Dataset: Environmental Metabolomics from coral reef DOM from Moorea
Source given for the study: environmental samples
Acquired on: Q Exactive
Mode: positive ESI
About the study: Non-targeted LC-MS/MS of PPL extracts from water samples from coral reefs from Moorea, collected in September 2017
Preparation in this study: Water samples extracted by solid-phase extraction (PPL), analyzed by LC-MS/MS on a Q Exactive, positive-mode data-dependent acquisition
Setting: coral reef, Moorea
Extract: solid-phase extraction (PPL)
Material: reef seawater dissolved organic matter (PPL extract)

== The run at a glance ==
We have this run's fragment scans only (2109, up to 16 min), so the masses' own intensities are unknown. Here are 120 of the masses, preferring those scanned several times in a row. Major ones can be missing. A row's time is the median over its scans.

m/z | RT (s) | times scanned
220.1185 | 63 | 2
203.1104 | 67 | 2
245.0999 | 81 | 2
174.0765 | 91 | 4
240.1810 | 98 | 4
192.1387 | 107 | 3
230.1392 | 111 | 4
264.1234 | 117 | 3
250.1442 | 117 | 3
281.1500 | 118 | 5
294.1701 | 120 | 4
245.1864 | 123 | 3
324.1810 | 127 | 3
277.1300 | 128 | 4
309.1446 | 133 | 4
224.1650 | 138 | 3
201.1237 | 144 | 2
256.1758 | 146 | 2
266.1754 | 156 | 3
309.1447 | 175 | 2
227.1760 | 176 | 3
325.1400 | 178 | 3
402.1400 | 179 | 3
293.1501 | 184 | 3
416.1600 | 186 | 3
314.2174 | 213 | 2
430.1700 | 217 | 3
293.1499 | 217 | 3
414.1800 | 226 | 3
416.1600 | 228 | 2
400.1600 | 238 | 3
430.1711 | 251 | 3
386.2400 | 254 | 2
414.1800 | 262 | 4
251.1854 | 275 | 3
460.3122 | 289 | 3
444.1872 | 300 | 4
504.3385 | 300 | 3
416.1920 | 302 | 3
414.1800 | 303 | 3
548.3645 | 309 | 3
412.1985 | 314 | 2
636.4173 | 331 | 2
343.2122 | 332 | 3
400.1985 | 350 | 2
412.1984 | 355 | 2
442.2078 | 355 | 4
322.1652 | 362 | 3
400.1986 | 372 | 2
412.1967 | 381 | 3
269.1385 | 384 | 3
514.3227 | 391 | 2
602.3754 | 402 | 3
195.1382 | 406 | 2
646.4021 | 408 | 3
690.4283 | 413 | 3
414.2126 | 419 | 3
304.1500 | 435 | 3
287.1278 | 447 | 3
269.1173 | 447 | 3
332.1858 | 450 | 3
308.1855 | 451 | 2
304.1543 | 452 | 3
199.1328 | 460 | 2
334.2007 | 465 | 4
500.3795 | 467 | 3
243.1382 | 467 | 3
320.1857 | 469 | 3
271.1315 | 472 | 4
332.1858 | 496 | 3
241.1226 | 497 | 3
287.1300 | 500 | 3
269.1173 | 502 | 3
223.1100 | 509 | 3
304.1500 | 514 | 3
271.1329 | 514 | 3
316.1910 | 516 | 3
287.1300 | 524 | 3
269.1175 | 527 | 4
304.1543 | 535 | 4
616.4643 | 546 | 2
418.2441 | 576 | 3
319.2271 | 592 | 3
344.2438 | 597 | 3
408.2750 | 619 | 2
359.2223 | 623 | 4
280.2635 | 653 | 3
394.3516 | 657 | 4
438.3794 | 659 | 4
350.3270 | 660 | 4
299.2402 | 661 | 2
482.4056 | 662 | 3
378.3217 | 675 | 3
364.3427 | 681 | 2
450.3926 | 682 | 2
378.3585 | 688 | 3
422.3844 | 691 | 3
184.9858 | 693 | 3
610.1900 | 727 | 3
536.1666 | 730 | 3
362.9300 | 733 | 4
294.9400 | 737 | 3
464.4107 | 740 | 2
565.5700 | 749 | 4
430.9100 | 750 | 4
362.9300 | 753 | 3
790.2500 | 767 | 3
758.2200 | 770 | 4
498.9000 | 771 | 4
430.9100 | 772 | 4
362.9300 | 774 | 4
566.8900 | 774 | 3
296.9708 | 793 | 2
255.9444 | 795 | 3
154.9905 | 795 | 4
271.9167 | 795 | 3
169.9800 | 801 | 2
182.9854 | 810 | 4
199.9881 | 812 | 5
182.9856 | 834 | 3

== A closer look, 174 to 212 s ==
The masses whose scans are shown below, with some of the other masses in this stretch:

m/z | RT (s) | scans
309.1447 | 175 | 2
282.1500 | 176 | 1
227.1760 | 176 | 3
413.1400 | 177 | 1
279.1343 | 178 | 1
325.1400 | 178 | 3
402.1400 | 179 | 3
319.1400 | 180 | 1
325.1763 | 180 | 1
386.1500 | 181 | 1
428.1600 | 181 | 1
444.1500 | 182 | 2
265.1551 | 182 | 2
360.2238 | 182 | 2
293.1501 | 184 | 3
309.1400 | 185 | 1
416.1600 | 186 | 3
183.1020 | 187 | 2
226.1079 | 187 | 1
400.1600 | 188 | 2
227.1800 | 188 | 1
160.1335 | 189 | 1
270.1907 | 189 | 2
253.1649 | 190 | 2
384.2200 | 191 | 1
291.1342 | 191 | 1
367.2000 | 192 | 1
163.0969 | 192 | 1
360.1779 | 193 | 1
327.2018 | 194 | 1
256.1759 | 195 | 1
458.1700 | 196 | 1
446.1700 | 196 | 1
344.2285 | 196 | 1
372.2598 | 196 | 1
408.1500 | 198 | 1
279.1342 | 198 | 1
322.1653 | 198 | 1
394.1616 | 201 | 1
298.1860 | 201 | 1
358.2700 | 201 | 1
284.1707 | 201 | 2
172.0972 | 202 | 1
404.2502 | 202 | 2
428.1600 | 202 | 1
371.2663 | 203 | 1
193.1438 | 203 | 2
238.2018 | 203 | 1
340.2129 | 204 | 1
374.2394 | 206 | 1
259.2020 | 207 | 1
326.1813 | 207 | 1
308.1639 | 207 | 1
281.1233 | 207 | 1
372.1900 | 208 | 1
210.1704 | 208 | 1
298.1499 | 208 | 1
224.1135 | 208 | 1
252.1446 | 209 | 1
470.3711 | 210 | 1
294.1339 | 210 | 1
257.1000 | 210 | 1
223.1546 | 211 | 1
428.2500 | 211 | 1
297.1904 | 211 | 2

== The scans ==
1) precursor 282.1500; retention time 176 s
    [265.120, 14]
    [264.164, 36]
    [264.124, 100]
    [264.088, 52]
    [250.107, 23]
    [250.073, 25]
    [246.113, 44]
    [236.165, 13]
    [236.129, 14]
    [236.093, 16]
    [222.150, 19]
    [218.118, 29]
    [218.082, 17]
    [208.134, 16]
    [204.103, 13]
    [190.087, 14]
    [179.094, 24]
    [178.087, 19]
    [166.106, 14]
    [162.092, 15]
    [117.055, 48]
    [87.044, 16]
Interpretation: Precursor loses C6H6 to 204.103. Fragments with one fitting formula: 117.055 C5H9O3+, 87.044 C4H7O2+.

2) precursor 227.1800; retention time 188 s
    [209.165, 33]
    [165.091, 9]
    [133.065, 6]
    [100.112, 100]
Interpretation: Unassigned.

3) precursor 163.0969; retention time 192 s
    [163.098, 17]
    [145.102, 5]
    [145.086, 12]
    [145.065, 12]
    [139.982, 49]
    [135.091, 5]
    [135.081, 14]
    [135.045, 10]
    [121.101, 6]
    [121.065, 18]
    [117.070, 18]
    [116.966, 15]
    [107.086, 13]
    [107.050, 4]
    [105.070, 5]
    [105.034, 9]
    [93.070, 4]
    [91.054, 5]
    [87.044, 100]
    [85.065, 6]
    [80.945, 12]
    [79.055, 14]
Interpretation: Precursor loses H2O to 145.086. Fragments with one fitting formula: 145.086 C7H13O3+, 87.044 C4H7O2+, 85.065 C5H9O+.

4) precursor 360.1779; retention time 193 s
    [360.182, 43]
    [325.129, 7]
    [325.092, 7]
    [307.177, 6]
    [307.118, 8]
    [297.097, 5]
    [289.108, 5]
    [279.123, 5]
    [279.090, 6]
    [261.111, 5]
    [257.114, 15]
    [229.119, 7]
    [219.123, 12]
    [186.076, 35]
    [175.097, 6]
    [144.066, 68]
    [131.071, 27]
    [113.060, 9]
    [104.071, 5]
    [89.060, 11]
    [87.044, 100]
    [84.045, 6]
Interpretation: Fragments with one fitting formula: 144.066 C6H10NO3+, 131.071 C6H11O3+, 113.060 C6H9O2+, 89.060 C4H9O2+, 87.044 C4H7O2+.

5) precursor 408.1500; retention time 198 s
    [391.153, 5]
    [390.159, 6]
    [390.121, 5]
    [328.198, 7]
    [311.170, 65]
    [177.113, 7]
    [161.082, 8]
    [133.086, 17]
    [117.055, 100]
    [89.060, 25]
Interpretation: Fragments with one fitting formula: 133.086 C6H13O3+, 117.055 C5H9O3+, 89.060 C4H9O2+. Possible markers: 133.086 (polyethylene glycol unit), 89.060 (polyethylene glycol unit).

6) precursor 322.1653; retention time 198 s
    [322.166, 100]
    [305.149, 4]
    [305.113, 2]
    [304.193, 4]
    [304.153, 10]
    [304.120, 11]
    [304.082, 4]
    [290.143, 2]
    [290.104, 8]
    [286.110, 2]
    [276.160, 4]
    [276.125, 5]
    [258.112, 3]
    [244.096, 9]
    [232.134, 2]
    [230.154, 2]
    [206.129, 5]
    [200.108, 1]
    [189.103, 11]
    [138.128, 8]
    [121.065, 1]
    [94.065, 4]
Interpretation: Precursor loses CH2O2 to 276.160. Fragment formulas: 276.160 C16H22NO3+, 244.096 C14H14NO3+, 138.128 C9H16N+. C17H24NO5+; most likely C17H23NO5 as [M+H]+. No structure assigned.

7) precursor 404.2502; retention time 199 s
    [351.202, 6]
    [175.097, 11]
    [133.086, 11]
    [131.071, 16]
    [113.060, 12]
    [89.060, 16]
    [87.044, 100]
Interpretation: Fragments with one fitting formula: 133.086 C6H13O3+, 131.071 C6H11O3+, 113.060 C6H9O2+, 89.060 C4H9O2+, 87.044 C4H7O2+. Possible markers: 89.060 (polyethylene glycol unit).

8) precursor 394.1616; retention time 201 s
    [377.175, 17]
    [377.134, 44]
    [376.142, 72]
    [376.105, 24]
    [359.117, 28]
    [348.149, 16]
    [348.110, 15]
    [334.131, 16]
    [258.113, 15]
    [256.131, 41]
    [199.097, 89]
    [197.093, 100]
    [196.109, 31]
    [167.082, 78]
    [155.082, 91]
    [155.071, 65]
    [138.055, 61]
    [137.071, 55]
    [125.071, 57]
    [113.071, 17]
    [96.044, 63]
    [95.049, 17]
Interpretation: Precursor loses NH3 to 377.134. Assigned ions: 199.097 C10H15O4+, 197.093 C9H13N2O3+, 155.082 C7H11N2O2+. Ion formula probably C18H24N3O7+. Estimated probability 0.60.

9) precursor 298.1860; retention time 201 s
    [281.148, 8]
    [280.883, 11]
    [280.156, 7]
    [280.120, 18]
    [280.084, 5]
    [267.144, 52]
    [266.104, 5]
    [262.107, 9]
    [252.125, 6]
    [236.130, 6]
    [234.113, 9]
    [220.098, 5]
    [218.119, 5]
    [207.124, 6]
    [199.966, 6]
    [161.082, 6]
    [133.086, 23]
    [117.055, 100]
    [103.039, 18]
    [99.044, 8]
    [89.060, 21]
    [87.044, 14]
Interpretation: Precursor loses CH5N to 267.144. Formula candidates: C12H28NO7+ 0.54. If C12H28NO7+: assigned ions: 267.144 C11H23O7+, 117.055 C5H9O3+.

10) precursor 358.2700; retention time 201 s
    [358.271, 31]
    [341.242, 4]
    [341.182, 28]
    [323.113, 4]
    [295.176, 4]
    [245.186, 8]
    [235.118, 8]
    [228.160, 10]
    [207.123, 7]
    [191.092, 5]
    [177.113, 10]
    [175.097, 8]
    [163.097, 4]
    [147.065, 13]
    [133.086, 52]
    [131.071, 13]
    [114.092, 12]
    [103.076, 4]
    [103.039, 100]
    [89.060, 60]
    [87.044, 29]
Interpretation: Peaks explained: 228.160 C12H22NO3+, 147.065 C6H11O4+, 131.071 C6H11O3+, 114.092 C6H12NO+, 103.039 C4H7O3+, 87.044 C4H7O2+. [M+H]+ of C18H35N3O4; best candidate, uncertain: 6-[6-(6-aminohexanoylamino)hexanoylamino]hexanoic acid, NCCCCCC(=O)NCCCCCC(=O)NCCCCCC(=O)O. Estimated probability 0.51.
Chance of each structure for C18H35N3O4 [M+H]+:
0.51 6-[6-(6-aminohexanoylamino)hexanoylamino]hexanoic acid, NCCCCCC(=O)NCCCCCC(=O)NCCCCCC(=O)O
0.49 other

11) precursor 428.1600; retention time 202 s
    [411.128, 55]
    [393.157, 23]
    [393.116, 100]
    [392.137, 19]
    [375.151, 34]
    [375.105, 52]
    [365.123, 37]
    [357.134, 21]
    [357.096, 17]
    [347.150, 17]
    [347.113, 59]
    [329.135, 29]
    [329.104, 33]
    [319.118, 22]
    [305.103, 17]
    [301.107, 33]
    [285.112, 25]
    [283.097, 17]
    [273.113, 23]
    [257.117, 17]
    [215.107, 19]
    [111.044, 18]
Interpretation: Reads as metal adduct ion. This scan alone may not settle the call. Estimated probability 0.73.

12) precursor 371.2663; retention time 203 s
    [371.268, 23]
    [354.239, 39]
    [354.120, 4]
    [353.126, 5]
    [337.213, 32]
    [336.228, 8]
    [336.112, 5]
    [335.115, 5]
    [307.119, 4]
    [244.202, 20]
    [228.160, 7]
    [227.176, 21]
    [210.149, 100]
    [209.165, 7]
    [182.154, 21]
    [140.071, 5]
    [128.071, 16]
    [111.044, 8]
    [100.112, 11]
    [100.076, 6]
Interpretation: Precursor loses NH3 to 354.239. Likely N'-[6-[(6-amino-6-oxohexanoyl)amino]hexyl]hexanediamide, NC(=O)CCCCC(=O)NCCCCCCNC(=O)CCCCC(N)=O (C18H34N4O4, [M+H]+). Estimated probability 0.74.
Chance of each structure for C18H34N4O4 [M+H]+:
0.74 N'-[6-[(6-amino-6-oxohexanoyl)amino]hexyl]hexanediamide, NC(=O)CCCCC(=O)NCCCCCCNC(=O)CCCCC(N)=O
0.26 other

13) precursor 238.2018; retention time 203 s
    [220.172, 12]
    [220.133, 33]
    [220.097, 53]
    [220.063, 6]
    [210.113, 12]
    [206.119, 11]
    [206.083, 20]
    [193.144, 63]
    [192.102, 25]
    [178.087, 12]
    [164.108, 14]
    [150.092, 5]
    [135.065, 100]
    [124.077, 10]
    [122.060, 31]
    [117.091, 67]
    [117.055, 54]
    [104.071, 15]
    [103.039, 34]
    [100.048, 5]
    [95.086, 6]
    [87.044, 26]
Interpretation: Precursor loses C2H7N to 193.144. Ion formula probably C11H28NO4+. This scan alone may not settle the call.

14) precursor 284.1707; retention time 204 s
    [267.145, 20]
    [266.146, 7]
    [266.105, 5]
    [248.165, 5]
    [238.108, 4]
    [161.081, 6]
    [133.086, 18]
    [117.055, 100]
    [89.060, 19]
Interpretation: Precursor loses NH3 to 267.145. [M+NH4]+ of C11H22O7; best candidate, uncertain: COC(=O)COCCOCCOCCOCCO. Estimated probability 0.67.
Chance of each structure for C11H22O7 [M+NH4]+:
0.67 COC(=O)COCCOCCOCCOCCO
0.33 other

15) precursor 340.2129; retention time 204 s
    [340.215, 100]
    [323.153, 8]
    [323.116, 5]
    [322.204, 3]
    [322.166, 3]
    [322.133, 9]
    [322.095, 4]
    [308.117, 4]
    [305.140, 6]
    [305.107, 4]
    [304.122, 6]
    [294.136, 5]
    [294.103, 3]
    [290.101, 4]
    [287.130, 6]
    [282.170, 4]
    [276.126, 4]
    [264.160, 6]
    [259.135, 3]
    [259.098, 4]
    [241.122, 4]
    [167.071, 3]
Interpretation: Unknown.

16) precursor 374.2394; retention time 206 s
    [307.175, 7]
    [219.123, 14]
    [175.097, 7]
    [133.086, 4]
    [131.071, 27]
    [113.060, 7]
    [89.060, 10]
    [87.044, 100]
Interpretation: Assigned ions: 131.071 C6H11O3+, 87.044 C4H7O2+. Ion formula probably C15H36NO9+. Estimated probability 0.66.
Chance of each structure for C15H32O9 [M+NH4]+:
0.41 COC(O)COCCOCCOCCOCCOCCOCCO
0.59 other

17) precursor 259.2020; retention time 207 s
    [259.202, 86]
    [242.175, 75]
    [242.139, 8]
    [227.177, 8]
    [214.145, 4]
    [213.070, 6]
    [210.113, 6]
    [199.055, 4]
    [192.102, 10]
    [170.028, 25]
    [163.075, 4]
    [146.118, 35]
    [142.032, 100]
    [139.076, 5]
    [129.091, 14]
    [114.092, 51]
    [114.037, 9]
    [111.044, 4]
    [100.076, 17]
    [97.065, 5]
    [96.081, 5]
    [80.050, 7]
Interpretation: Precursor loses NH3 to 242.175. Assigned product ions: 242.175 C13H24NO3+, 146.118 C7H16NO2+, 114.092 C6H12NO+, 100.076 C5H10NO+. C13H27N2O3+; most likely C13H26N2O3 as [M+H]+. No structure assigned. Estimated probability 0.96.
Chance of each structure for C13H26N2O3 [M+H]+:
0.12 methyl 6-(6-aminohexanoylamino)hexanoate, COC(=O)CCCCCNC(=O)CCCCCN (in silico)
0.88 other

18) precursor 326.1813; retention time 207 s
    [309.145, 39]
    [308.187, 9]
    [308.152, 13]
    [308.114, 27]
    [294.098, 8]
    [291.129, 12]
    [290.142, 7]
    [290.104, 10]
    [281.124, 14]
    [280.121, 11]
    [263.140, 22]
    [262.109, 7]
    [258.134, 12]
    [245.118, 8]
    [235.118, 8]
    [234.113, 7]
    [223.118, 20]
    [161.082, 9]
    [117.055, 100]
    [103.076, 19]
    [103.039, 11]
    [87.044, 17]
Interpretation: Precursor loses C2H7N to 281.124. C13H28NO8+; most likely C13H24O8 as [M+NH4]+. No structure assigned. This scan alone may not settle the call. Estimated probability 0.80.

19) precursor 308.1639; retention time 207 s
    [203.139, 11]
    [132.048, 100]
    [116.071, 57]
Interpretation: Formula candidates: C12H26N3O4S+ 0.89. Top candidate: [M+H]+ of C12H25N3O4S. If C12H26N3O4S+: peaks explained: 132.048 C5H10NOS+, 116.071 C5H10NO2+.

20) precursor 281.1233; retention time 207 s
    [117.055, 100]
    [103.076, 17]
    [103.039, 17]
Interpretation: Assigned ions: 117.055 C5H9O3+, 103.076 C5H11O2+, 103.039 C4H7O3+. [M+H]+ of C11H20O8; best candidate, uncertain: COC(=O)COCCOCCOCCOCC(=O)O. Estimated probability 0.51. Class: Carboxylic acids and derivatives.
Chance of each structure for C11H20O8 [M+H]+:
0.51 COC(=O)COCCOCCOCCOCC(=O)O
0.49 other

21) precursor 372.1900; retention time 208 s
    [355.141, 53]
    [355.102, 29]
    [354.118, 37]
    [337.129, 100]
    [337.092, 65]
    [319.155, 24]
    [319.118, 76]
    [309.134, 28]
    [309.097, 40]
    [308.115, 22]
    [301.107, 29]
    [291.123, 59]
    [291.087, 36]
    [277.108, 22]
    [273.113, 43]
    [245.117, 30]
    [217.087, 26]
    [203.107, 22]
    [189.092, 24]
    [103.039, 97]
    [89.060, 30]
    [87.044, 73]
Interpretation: Fragments with one fitting formula: 103.039 C4H7O3+, 89.060 C4H9O2+, 87.044 C4H7O2+. Possible markers: 89.060 (polyethylene glycol unit).

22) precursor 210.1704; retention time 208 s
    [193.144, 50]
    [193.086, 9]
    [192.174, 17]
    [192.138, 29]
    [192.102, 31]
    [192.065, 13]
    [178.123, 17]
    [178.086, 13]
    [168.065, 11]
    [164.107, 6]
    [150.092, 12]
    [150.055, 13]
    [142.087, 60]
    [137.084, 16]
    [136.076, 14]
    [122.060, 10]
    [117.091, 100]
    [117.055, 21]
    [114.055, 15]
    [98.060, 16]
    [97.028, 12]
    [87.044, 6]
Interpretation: Precursor loses NH3 to 193.144. Fragment formulas: 193.144 C9H21O4+, 117.091 C6H13O2+. C9H24NO4+; most likely C9H20O4 as [M+NH4]+. No structure assigned.

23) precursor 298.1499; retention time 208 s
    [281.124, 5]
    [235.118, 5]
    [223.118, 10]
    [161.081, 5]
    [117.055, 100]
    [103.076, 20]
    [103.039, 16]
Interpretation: Elutes with scan 20, and together they fit one molecule, C11H20O8, as [M+H]+ there and [M+NH4]+ here. Fragment formulas: 117.055 C5H9O3+, 103.076 C5H11O2+, 103.039 C4H7O3+. [M+NH4]+ of C11H20O8; best candidate, uncertain: COC(=O)COCCOCCOCCOCC(=O)O. Estimated probability 0.57. Class: Carboxylic acids and derivatives.
Chance of each structure for C11H20O8 [M+NH4]+:
0.57 COC(=O)COCCOCCOCCOCC(=O)O
0.43 other

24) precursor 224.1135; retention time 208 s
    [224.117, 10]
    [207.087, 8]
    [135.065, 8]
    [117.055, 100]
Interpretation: C8H18NO6+; most likely C8H14O6 as [M+NH4]+. No structure assigned. Estimated probability 0.99.
Chance of each structure for C8H14O6 [M+NH4]+:
0.18 2-(2-hydroxypropanoyloxy)ethyl 2-hydroxypropanoate, CC(O)C(=O)OCCOC(=O)C(C)O
0.82 other

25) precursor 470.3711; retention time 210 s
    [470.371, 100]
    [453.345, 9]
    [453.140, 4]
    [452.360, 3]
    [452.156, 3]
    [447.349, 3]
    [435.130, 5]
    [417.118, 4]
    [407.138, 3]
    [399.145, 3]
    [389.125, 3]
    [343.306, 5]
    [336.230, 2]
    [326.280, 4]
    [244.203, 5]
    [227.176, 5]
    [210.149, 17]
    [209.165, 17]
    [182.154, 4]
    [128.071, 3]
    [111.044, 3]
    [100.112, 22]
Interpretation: Peaks explained: 210.149 C12H20NO2+, 209.165 C12H21N2O+, 100.112 C6H14N+. C24H48N5O4+; most likely C24H47N5O4 as [M+H]+. No structure assigned. Estimated probability 0.94.

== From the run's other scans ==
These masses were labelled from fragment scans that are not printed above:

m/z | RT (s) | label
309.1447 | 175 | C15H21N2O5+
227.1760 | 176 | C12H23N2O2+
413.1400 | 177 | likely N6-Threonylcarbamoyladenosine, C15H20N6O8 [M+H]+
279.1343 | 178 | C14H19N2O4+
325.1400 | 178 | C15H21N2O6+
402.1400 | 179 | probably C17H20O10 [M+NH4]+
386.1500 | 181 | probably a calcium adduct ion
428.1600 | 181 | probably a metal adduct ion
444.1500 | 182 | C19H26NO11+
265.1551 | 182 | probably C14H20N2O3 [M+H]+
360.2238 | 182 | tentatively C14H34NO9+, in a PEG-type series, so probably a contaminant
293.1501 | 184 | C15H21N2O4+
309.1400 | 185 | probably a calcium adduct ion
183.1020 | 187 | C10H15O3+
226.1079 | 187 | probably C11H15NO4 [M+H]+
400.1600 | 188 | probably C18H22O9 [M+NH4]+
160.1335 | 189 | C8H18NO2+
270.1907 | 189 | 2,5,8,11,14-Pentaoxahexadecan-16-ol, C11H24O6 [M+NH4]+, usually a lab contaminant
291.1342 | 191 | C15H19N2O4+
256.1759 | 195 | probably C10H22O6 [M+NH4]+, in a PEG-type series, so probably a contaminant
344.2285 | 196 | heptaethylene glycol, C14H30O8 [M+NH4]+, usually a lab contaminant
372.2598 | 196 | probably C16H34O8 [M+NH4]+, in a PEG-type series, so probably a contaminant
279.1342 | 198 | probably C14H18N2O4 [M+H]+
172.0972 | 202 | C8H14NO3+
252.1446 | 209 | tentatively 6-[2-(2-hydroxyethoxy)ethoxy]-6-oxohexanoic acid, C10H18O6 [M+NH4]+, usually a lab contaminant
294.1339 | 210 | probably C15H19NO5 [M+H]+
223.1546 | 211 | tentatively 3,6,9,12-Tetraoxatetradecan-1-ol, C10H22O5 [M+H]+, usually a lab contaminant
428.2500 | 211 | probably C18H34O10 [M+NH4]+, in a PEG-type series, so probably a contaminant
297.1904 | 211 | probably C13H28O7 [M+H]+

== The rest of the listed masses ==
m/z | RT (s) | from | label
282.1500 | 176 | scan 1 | unlabelled
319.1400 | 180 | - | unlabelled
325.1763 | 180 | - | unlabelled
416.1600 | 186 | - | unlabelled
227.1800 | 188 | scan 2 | unlabelled
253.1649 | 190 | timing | probably [M+H]+ of the molecule that gives 270.1907 (2,5,8,11,14-Pentaoxahexadecan-16-ol), usually a lab contaminant
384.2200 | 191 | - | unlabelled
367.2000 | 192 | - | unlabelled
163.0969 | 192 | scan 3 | unlabelled
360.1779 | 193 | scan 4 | unlabelled
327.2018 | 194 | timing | probably [M+H]+ of the molecule that gives 344.2285 (heptaethylene glycol), usually a lab contaminant
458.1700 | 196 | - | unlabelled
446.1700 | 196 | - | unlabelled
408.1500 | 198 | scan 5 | unlabelled
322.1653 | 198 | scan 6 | probably C17H23NO5 [M+H]+
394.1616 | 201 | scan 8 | tentatively C18H24N3O7+
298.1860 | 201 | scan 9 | unlabelled
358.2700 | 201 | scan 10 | tentatively 6-[6-(6-aminohexanoylamino)hexanoylamino]hexanoic acid, C18H35N3O4 [M+H]+, usually a lab contaminant
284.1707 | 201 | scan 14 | tentatively COC(=O)COCCOCCOCCOCCO, C11H22O7 [M+NH4]+, usually a lab contaminant
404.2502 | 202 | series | probably a PEG-type polymer or detergent, in a series 44.026 Da apart in neutral mass
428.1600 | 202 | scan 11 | probably a metal adduct ion
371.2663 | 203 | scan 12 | likely N'-[6-[(6-amino-6-oxohexanoyl)amino]hexyl]hexanediamide, C18H34N4O4 [M+H]+, usually a lab contaminant
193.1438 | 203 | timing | probably [M+H]+ of the molecule that gives 210.1704 (C9H20O4)
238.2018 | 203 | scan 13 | tentatively C11H28NO4+
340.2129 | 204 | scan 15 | unlabelled
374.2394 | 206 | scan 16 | tentatively C15H36NO9+
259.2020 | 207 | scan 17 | probably C13H26N2O3 [M+H]+
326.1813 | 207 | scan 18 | probably C13H24O8 [M+NH4]+
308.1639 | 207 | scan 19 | unlabelled
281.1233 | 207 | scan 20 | tentatively COC(=O)COCCOCCOCCOCC(=O)O, C11H20O8 [M+H]+, usually a lab contaminant
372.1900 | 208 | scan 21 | unlabelled
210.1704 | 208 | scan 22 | probably C9H20O4 [M+NH4]+
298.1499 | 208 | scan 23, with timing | probably [M+NH4]+ of the molecule that gives 281.1233 (tentatively COC(=O)COCCOCCOCCOCC(=O)O), usually a lab contaminant
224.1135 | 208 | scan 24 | probably C8H14O6 [M+NH4]+
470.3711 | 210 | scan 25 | probably C24H47N5O4 [M+H]+
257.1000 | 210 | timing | probably [M+Na]+ of the molecule that gives 252.1446 (C10H18O6), usually a lab contaminant

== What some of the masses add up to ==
- At 189 s, 2 masses probably come from one molecule, 2,5,8,11,14-Pentaoxahexadecan-16-ol (C11H24O6), usually a lab contaminant: 270.1907 [M+NH4]+ and 253.1649 [M+H]+.
- At 196 s, 2 masses probably come from one molecule, heptaethylene glycol (C14H30O8), usually a lab contaminant: 344.2285 [M+NH4]+ and 327.2018 [M+H]+.
- At 207 s, 2 masses probably come from one molecule, tentatively COC(=O)COCCOCCOCCOCC(=O)O (C11H20O8), usually a lab contaminant: 281.1233 [M+H]+ and 298.1499 [M+NH4]+.
- At 208 s, 2 masses probably come from one molecule, C9H20O4: 210.1704 [M+NH4]+ and 193.1438 [M+H]+.
- At 209 s, 2 masses probably come from one molecule, tentatively 6-[2-(2-hydroxyethoxy)ethoxy]-6-oxohexanoic acid (C10H18O6), usually a lab contaminant: 252.1446 [M+NH4]+ and 257.1000 [M+Na]+.